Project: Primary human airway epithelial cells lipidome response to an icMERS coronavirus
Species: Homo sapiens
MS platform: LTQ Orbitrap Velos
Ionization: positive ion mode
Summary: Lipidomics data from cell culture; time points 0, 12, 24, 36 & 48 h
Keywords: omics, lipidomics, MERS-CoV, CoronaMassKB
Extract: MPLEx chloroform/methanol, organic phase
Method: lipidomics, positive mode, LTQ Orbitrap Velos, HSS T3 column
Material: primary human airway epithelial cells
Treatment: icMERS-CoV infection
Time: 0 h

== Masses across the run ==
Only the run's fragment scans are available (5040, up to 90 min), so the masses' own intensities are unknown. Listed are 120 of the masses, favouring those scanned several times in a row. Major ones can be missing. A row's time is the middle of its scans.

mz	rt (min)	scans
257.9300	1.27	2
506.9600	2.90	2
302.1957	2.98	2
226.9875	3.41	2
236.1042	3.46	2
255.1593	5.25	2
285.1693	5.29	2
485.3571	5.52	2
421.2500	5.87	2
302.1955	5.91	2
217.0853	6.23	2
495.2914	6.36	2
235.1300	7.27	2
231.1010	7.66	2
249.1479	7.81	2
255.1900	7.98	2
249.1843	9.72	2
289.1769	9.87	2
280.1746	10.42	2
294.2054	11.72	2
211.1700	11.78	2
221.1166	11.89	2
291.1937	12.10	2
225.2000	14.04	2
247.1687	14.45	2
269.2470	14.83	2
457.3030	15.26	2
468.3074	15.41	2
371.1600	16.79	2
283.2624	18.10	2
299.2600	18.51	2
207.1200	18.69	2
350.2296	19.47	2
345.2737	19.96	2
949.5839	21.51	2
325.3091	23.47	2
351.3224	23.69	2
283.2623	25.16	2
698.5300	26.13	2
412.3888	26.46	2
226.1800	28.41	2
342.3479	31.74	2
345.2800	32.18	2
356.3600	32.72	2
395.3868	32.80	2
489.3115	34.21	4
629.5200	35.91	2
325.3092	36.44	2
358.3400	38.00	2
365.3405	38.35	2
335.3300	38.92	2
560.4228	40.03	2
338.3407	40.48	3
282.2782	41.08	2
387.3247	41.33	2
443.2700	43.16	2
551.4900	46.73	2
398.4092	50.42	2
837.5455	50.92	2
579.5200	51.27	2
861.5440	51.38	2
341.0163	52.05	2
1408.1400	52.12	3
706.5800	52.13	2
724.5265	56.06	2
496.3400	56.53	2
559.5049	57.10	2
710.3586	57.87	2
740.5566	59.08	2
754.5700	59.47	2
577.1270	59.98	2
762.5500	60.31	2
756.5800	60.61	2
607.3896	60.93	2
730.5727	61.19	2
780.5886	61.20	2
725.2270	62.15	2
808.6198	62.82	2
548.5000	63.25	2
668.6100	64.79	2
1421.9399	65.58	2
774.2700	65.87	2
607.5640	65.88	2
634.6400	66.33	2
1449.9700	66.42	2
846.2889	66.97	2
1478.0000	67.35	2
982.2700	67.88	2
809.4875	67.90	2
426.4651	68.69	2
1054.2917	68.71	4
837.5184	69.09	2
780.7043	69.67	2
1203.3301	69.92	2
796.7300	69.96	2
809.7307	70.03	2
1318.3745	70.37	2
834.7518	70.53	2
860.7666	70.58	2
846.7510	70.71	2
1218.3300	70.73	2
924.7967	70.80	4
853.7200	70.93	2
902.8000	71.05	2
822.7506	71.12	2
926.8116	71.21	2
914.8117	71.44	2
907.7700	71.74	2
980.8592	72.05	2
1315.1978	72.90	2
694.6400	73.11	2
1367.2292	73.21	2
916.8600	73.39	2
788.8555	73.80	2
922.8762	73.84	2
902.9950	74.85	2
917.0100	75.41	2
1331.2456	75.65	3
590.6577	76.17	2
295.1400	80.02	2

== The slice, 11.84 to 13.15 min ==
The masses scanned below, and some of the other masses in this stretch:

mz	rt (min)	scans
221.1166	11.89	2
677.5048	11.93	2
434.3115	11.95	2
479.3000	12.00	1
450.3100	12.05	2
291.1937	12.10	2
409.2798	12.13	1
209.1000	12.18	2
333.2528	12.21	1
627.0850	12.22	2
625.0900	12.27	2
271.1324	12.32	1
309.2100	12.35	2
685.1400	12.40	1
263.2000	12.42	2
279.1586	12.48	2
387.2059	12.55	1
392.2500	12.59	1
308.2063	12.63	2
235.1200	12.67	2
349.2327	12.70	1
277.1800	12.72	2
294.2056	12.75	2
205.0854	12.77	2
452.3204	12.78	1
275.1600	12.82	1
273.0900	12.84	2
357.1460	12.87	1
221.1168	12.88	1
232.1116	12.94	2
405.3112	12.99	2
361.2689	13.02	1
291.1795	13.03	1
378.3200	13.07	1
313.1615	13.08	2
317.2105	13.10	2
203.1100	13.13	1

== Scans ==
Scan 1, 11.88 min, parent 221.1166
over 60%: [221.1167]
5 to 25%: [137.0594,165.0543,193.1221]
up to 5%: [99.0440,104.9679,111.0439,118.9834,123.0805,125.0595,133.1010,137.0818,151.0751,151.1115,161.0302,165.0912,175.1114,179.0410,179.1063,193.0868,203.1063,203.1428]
Ion C13H17O3+, likely [M+H]+ of C13H16O3; structure open.
Structure candidates for C13H16O3 [M+H]+, most likely first: 8-methoxy-2,2-dimethyl-3,4-dihydrochromene-6-carbaldehyde, COc1cc(C=O)cc2c1OC(C)(C)CC2, p=0.20; 7-methoxy-2,2-dimethyl-3,4-dihydrochromene-6-carbaldehyde, COc1cc2c(cc1C=O)CCC(C)(C)O2, p=0.04; 2-hydroxy-4-methoxy-5-(2-methylbut-3-en-2-yl)benzaldehyde, C=CC(C)(C)c1cc(C=O)c(O)cc1OC, p=0.03; not listed, p=0.73
Peak formulas, by exact mass: 221.1167 precursor; 203.1063 C13H15O2+; 193.1221 C12H17O2+; 179.1063 C11H15O2+; 175.1114 C12H15O+; 165.0912 C10H13O2+; 165.0543 C9H9O3+; 151.1115 C10H15O+; 151.0751 C9H11O2+; 137.0594 C8H9O2+; 133.1010 C10H13+; 125.0595 C7H9O2+; 99.0440 C5H7O2+

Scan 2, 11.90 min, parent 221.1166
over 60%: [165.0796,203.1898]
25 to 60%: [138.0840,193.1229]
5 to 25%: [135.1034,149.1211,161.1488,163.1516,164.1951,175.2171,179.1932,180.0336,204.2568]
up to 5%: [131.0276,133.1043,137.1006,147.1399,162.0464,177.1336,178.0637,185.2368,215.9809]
Ion formula C13H17O3+; adduct and structure open. A better scan would help confirm this. Much of the strong signal is not assigned to this ion.

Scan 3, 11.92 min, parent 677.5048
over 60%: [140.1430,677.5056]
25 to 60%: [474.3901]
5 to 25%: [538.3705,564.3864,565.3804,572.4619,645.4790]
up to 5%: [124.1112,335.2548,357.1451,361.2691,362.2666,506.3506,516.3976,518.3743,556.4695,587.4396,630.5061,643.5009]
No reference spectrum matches. Candidate ion formulas, none certain: C37H70N2NaO7+ 0.20. Neutral losses: CH4O to 645.4790. Fragments with one fitting formula: 140.1430 C9H18N+.

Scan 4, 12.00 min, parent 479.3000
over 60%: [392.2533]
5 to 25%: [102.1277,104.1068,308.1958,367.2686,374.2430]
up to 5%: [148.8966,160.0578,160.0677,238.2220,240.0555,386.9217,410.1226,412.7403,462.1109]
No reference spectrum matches. No formula scored well. Fragments with one fitting formula: 104.1068 C5H14NO+, 102.1277 C6H16N+.

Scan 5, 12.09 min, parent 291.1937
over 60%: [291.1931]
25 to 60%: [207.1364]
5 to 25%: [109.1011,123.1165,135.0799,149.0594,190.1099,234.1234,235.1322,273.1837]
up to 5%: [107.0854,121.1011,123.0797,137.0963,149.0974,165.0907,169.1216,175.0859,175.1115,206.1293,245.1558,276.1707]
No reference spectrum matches. No formula scored well. Neutral losses: C4H8 to 235.1322. Fragments with one fitting formula: 123.1165 C9H15+, 121.1011 C9H13+, 109.1011 C8H13+, 107.0854 C8H11+.

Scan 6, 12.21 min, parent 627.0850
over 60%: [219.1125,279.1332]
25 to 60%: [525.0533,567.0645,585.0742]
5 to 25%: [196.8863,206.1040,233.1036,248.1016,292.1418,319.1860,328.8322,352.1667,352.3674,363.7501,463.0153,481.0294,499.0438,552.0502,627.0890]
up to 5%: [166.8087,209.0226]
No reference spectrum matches. No formula scored well. Neutral losses: C2H2O to 585.0742, C2H4O2 to 567.0645, C6H10O4 to 481.0294.

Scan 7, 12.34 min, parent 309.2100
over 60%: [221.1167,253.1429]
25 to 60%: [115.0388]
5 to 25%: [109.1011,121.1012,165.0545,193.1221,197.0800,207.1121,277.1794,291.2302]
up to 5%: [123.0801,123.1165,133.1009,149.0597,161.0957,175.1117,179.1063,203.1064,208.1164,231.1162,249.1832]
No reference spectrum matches. No formula scored well. Fragments with one fitting formula: 121.1012 C9H13+, 109.1011 C8H13+.

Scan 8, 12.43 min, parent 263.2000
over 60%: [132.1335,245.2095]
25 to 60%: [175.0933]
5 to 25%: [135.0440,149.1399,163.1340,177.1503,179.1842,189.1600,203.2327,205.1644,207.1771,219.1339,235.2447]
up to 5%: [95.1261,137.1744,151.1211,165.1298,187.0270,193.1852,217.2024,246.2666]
Ion formula probably C17H27O2+. A better scan would help confirm this. Much of the strong signal is not assigned to this ion.

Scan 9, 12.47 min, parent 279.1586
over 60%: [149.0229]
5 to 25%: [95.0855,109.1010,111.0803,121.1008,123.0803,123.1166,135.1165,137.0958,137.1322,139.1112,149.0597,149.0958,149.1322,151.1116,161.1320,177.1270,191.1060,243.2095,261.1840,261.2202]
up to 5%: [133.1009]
Ion C16H23O4+, likely [M+H]+ of C16H22O4; structure open. Likely class: Benzene and substituted derivatives.
Structure candidates for C16H22O4 [M+H]+, most likely first: Dibutyl phthalate, CCCCOC(=O)c1ccccc1C(=O)OCCCC, p=0.28; Diisobutyl phthalate, CC(C)COC(=O)c1ccccc1C(=O)OCC(C)C, p=0.15; MEHP, CCCCC(CC)COC(=O)c1ccccc1C(=O)O, p=0.11; Octyl hydrogen phthalate, CCCCCCCCOC(=O)c1ccccc1C(=O)O, p=0.07; di-sec-butyl phthalate, CCC(C)OC(=O)c1ccccc1C(=O)OC(C)CC, p=0.03; not listed, p=0.36
Peak formulas, by exact mass: 191.1060 C12H15O2+; 177.1270 C12H17O+; 161.1320 C12H17+; 151.1116 C10H15O+; 149.1322 C11H17+; 149.0958 C10H13O+; 149.0597 C9H9O2+; 149.0229 C8H5O3+; 139.1112 C9H15O+; 137.1322 C10H17+; 137.0958 C9H13O+; 135.1165 C10H15+; 133.1009 C10H13+; 123.1166 C9H15+; 123.0803 C8H11O+; 121.1008 C9H13+; 111.0803 C7H11O+; 109.1010 C8H13+; 95.0855 C7H11+

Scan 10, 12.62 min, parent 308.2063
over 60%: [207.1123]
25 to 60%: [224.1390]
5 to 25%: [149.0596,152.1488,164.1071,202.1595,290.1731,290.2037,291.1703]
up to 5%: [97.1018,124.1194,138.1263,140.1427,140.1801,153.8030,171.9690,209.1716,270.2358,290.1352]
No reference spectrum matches. No formula scored well. Fragments with one fitting formula: 164.1071 C10H14NO+.

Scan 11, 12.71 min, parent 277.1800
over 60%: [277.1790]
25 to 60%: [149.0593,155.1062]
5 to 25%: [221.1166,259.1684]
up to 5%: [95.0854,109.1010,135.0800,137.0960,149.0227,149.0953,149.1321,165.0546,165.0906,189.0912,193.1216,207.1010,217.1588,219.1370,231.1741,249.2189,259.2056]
Ion C17H25O3+, likely [M+H]+ of C17H24O3; structure open.
Peak formulas, by exact mass: 277.1790 precursor; 259.1684 C17H23O2+; 231.1741 C16H23O+; 221.1166 C13H17O3+; 219.1370 C14H19O2+; 217.1588 C15H21O+; 207.1010 C12H15O3+; 193.1216 C12H17O2+; 189.0912 C12H13O2+; 165.0906 C10H13O2+; 165.0546 C9H9O3+; 155.1062 C9H15O2+; 149.1321 C11H17+; 149.0953 C10H13O+; 149.0593 C9H9O2+; 149.0227 C8H5O3+; 137.0960 C9H13O+; 135.0800 C9H11O+; 109.1010 C8H13+; 95.0854 C7H11+

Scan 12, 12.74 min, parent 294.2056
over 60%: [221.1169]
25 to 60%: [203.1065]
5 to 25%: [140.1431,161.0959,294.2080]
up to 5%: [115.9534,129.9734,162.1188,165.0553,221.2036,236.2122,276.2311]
Ion C17H28NO3+, likely [M+NH4]+ of C17H24O3; structure open. Likely class: Benzene and substituted derivatives.
Peak formulas, by exact mass: 294.2080 precursor; 221.1169 C13H17O3+; 165.0553 C9H9O3+; 161.0959 C11H13O+

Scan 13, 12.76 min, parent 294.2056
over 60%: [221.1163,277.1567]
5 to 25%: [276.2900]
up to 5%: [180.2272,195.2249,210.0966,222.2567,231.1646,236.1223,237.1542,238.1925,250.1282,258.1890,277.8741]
Ion formula C17H28NO3+; adduct and structure open. A better scan would help confirm this. Much of the strong signal is not assigned to this ion.

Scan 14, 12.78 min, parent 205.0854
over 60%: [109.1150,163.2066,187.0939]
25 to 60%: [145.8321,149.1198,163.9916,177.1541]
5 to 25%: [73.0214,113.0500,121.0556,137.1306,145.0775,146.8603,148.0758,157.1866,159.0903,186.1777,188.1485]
Ion formula probably C12H13O3+. A better scan would help confirm this. Much of the strong signal is not assigned to this ion.

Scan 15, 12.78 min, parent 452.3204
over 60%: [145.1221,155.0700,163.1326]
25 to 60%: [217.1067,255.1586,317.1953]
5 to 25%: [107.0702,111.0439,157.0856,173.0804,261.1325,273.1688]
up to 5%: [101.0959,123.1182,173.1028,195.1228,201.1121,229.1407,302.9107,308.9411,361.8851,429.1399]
[M+NH4]+ of C22H42O8: Bis[2-(2-butoxyethoxy)ethyl] hexandioate, CCCCOCCOCCOC(=O)CCCCC(=O)OCCOCCOCCCC, or an isomer much like it.
Structure candidates for C22H42O8 [M+NH4]+, most likely first: Bis[2-(2-butoxyethoxy)ethyl] hexandioate, CCCCOCCOCCOC(=O)CCCCC(=O)OCCOCCOCCCC, p=0.36; bis[2-[2-(2-methylpropoxy)ethoxy]ethyl] hexanedioate, CC(C)COCCOCCOC(=O)CCCCC(=O)OCCOCCOCC(C)C, p=0.07; bis[2-(2-butoxyethoxy)ethyl] 3-methylpentanedioate, CCCCOCCOCCOC(=O)CC(C)CC(=O)OCCOCCOCCCC, p=0.03; not listed, p=0.54
Peak formulas, by exact mass: 217.1067 C10H17O5+; 173.0804 C8H13O4+; 163.1326 C8H19O3+; 157.0856 C8H13O3+; 155.0700 C8H11O3+; 145.1221 C8H17O2+; 111.0439 C6H7O2+; 107.0702 C4H11O3+; 101.0959 C6H13O+

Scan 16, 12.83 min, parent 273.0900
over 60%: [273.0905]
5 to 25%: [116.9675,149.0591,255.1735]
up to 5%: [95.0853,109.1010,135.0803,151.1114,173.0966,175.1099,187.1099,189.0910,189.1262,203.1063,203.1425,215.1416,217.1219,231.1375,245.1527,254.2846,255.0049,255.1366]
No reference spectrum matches. No formula scored well. Fragments with one fitting formula: 151.1114 C10H15O+, 135.0803 C9H11O+, 109.1010 C8H13+, 95.0853 C7H11+.

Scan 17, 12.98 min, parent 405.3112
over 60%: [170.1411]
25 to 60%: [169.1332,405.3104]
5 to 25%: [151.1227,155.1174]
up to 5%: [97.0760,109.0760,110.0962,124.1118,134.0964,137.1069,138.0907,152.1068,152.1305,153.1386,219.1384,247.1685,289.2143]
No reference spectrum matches. Candidate ion formulas, none certain: C24H41N2O3+ 0.35. Fragments with one fitting formula: 169.1332 C9H17N2O+, 155.1174 C8H15N2O+, 151.1227 C9H15N2+.

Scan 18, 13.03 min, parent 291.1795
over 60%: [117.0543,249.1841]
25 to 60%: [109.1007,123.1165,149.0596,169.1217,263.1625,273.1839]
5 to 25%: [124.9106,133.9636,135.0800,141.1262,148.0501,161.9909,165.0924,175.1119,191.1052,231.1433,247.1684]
Ion formula probably C14H27O6+. This ion alone may not settle the call.
Peak formulas, by exact mass: 175.1119 C12H15O+; 169.1217 C10H17O2+; 149.0596 C9H9O2+; 141.1262 C9H17O+; 135.0800 C9H11O+; 123.1165 C9H15+; 117.0543 C5H9O3+; 109.1007 C8H13+

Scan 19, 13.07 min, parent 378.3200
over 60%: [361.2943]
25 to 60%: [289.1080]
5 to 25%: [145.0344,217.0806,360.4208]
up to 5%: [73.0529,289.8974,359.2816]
Ion formula probably C20H44NO5+.
Peak formulas, by exact mass: 361.2943 C20H41O5+

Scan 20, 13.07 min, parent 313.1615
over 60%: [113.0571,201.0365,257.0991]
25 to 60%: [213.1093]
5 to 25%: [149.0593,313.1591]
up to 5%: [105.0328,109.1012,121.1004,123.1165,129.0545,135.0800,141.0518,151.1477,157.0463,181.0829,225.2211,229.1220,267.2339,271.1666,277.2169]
Ion C14H26NaO6+, likely [M+Na]+ of C14H26O6; structure open.
Structure candidates for C14H26O6 [M+Na]+, most likely first: CC(C)(C)OC(=O)OCCCCOC(=O)OC(C)(C)C (in silico), p=0.14; not listed, p=0.86
Peak formulas, by exact mass: 313.1591 precursor; 257.0991 C10H18NaO6+; 213.1093 C9H18NaO4+; 201.0365 C6H10NaO6+; 149.0593 C9H9O2+; 113.0571 C4H10NaO2+

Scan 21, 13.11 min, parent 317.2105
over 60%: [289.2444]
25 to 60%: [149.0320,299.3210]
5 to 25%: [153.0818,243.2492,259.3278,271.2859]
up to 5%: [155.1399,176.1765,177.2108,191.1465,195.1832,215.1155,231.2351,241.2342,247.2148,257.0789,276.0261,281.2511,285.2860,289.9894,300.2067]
Ion formula C20H29O3+; adduct and structure open. A better scan would help confirm this. Much of the strong signal is not assigned to this ion.

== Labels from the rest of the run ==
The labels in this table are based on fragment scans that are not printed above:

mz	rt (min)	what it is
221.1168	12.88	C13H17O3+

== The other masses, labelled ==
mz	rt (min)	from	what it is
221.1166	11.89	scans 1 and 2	probably C13H16O3 [M+H]+
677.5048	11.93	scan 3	unassigned
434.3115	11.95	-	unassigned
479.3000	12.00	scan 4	unassigned
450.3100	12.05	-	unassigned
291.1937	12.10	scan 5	unassigned
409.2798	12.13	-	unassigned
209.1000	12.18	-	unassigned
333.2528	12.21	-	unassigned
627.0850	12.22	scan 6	unassigned
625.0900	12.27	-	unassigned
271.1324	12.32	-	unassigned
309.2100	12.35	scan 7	unassigned
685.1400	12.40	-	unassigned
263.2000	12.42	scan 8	tentatively C17H27O2+ (the spectrum may be mixed)
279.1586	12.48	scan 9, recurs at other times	probably C16H22O4 [M+H]+ (perhaps background, or a peak's tail)
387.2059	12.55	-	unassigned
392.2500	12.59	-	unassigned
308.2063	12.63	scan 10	unassigned
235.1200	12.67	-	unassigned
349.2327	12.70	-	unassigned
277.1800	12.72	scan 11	probably C17H24O3 [M+H]+
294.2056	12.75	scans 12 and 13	probably C17H24O3 [M+NH4]+
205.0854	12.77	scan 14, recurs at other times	tentatively C12H13O3+ (the spectrum may be mixed) (perhaps background, or a peak's tail)
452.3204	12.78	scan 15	Bis[2-(2-butoxyethoxy)ethyl] hexandioate or an isomer, C22H42O8 [M+NH4]+, usually a lab contaminant
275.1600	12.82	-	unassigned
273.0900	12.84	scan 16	unassigned
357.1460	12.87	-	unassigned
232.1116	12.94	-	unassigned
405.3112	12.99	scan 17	unassigned
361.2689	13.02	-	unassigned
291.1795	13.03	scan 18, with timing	probably [M+H]+ of the molecule that gives 313.1615 (C14H26O6)
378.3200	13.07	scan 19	tentatively C20H44NO5+
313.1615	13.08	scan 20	probably C14H26O6 [M+Na]+
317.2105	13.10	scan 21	probably C20H29O3+ (the spectrum may be mixed)
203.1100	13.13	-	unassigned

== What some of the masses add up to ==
- At 13.08 min, 2 masses probably come from one molecule, C14H26O6: 313.1615 [M+Na]+ and 291.1795 [M+H]+.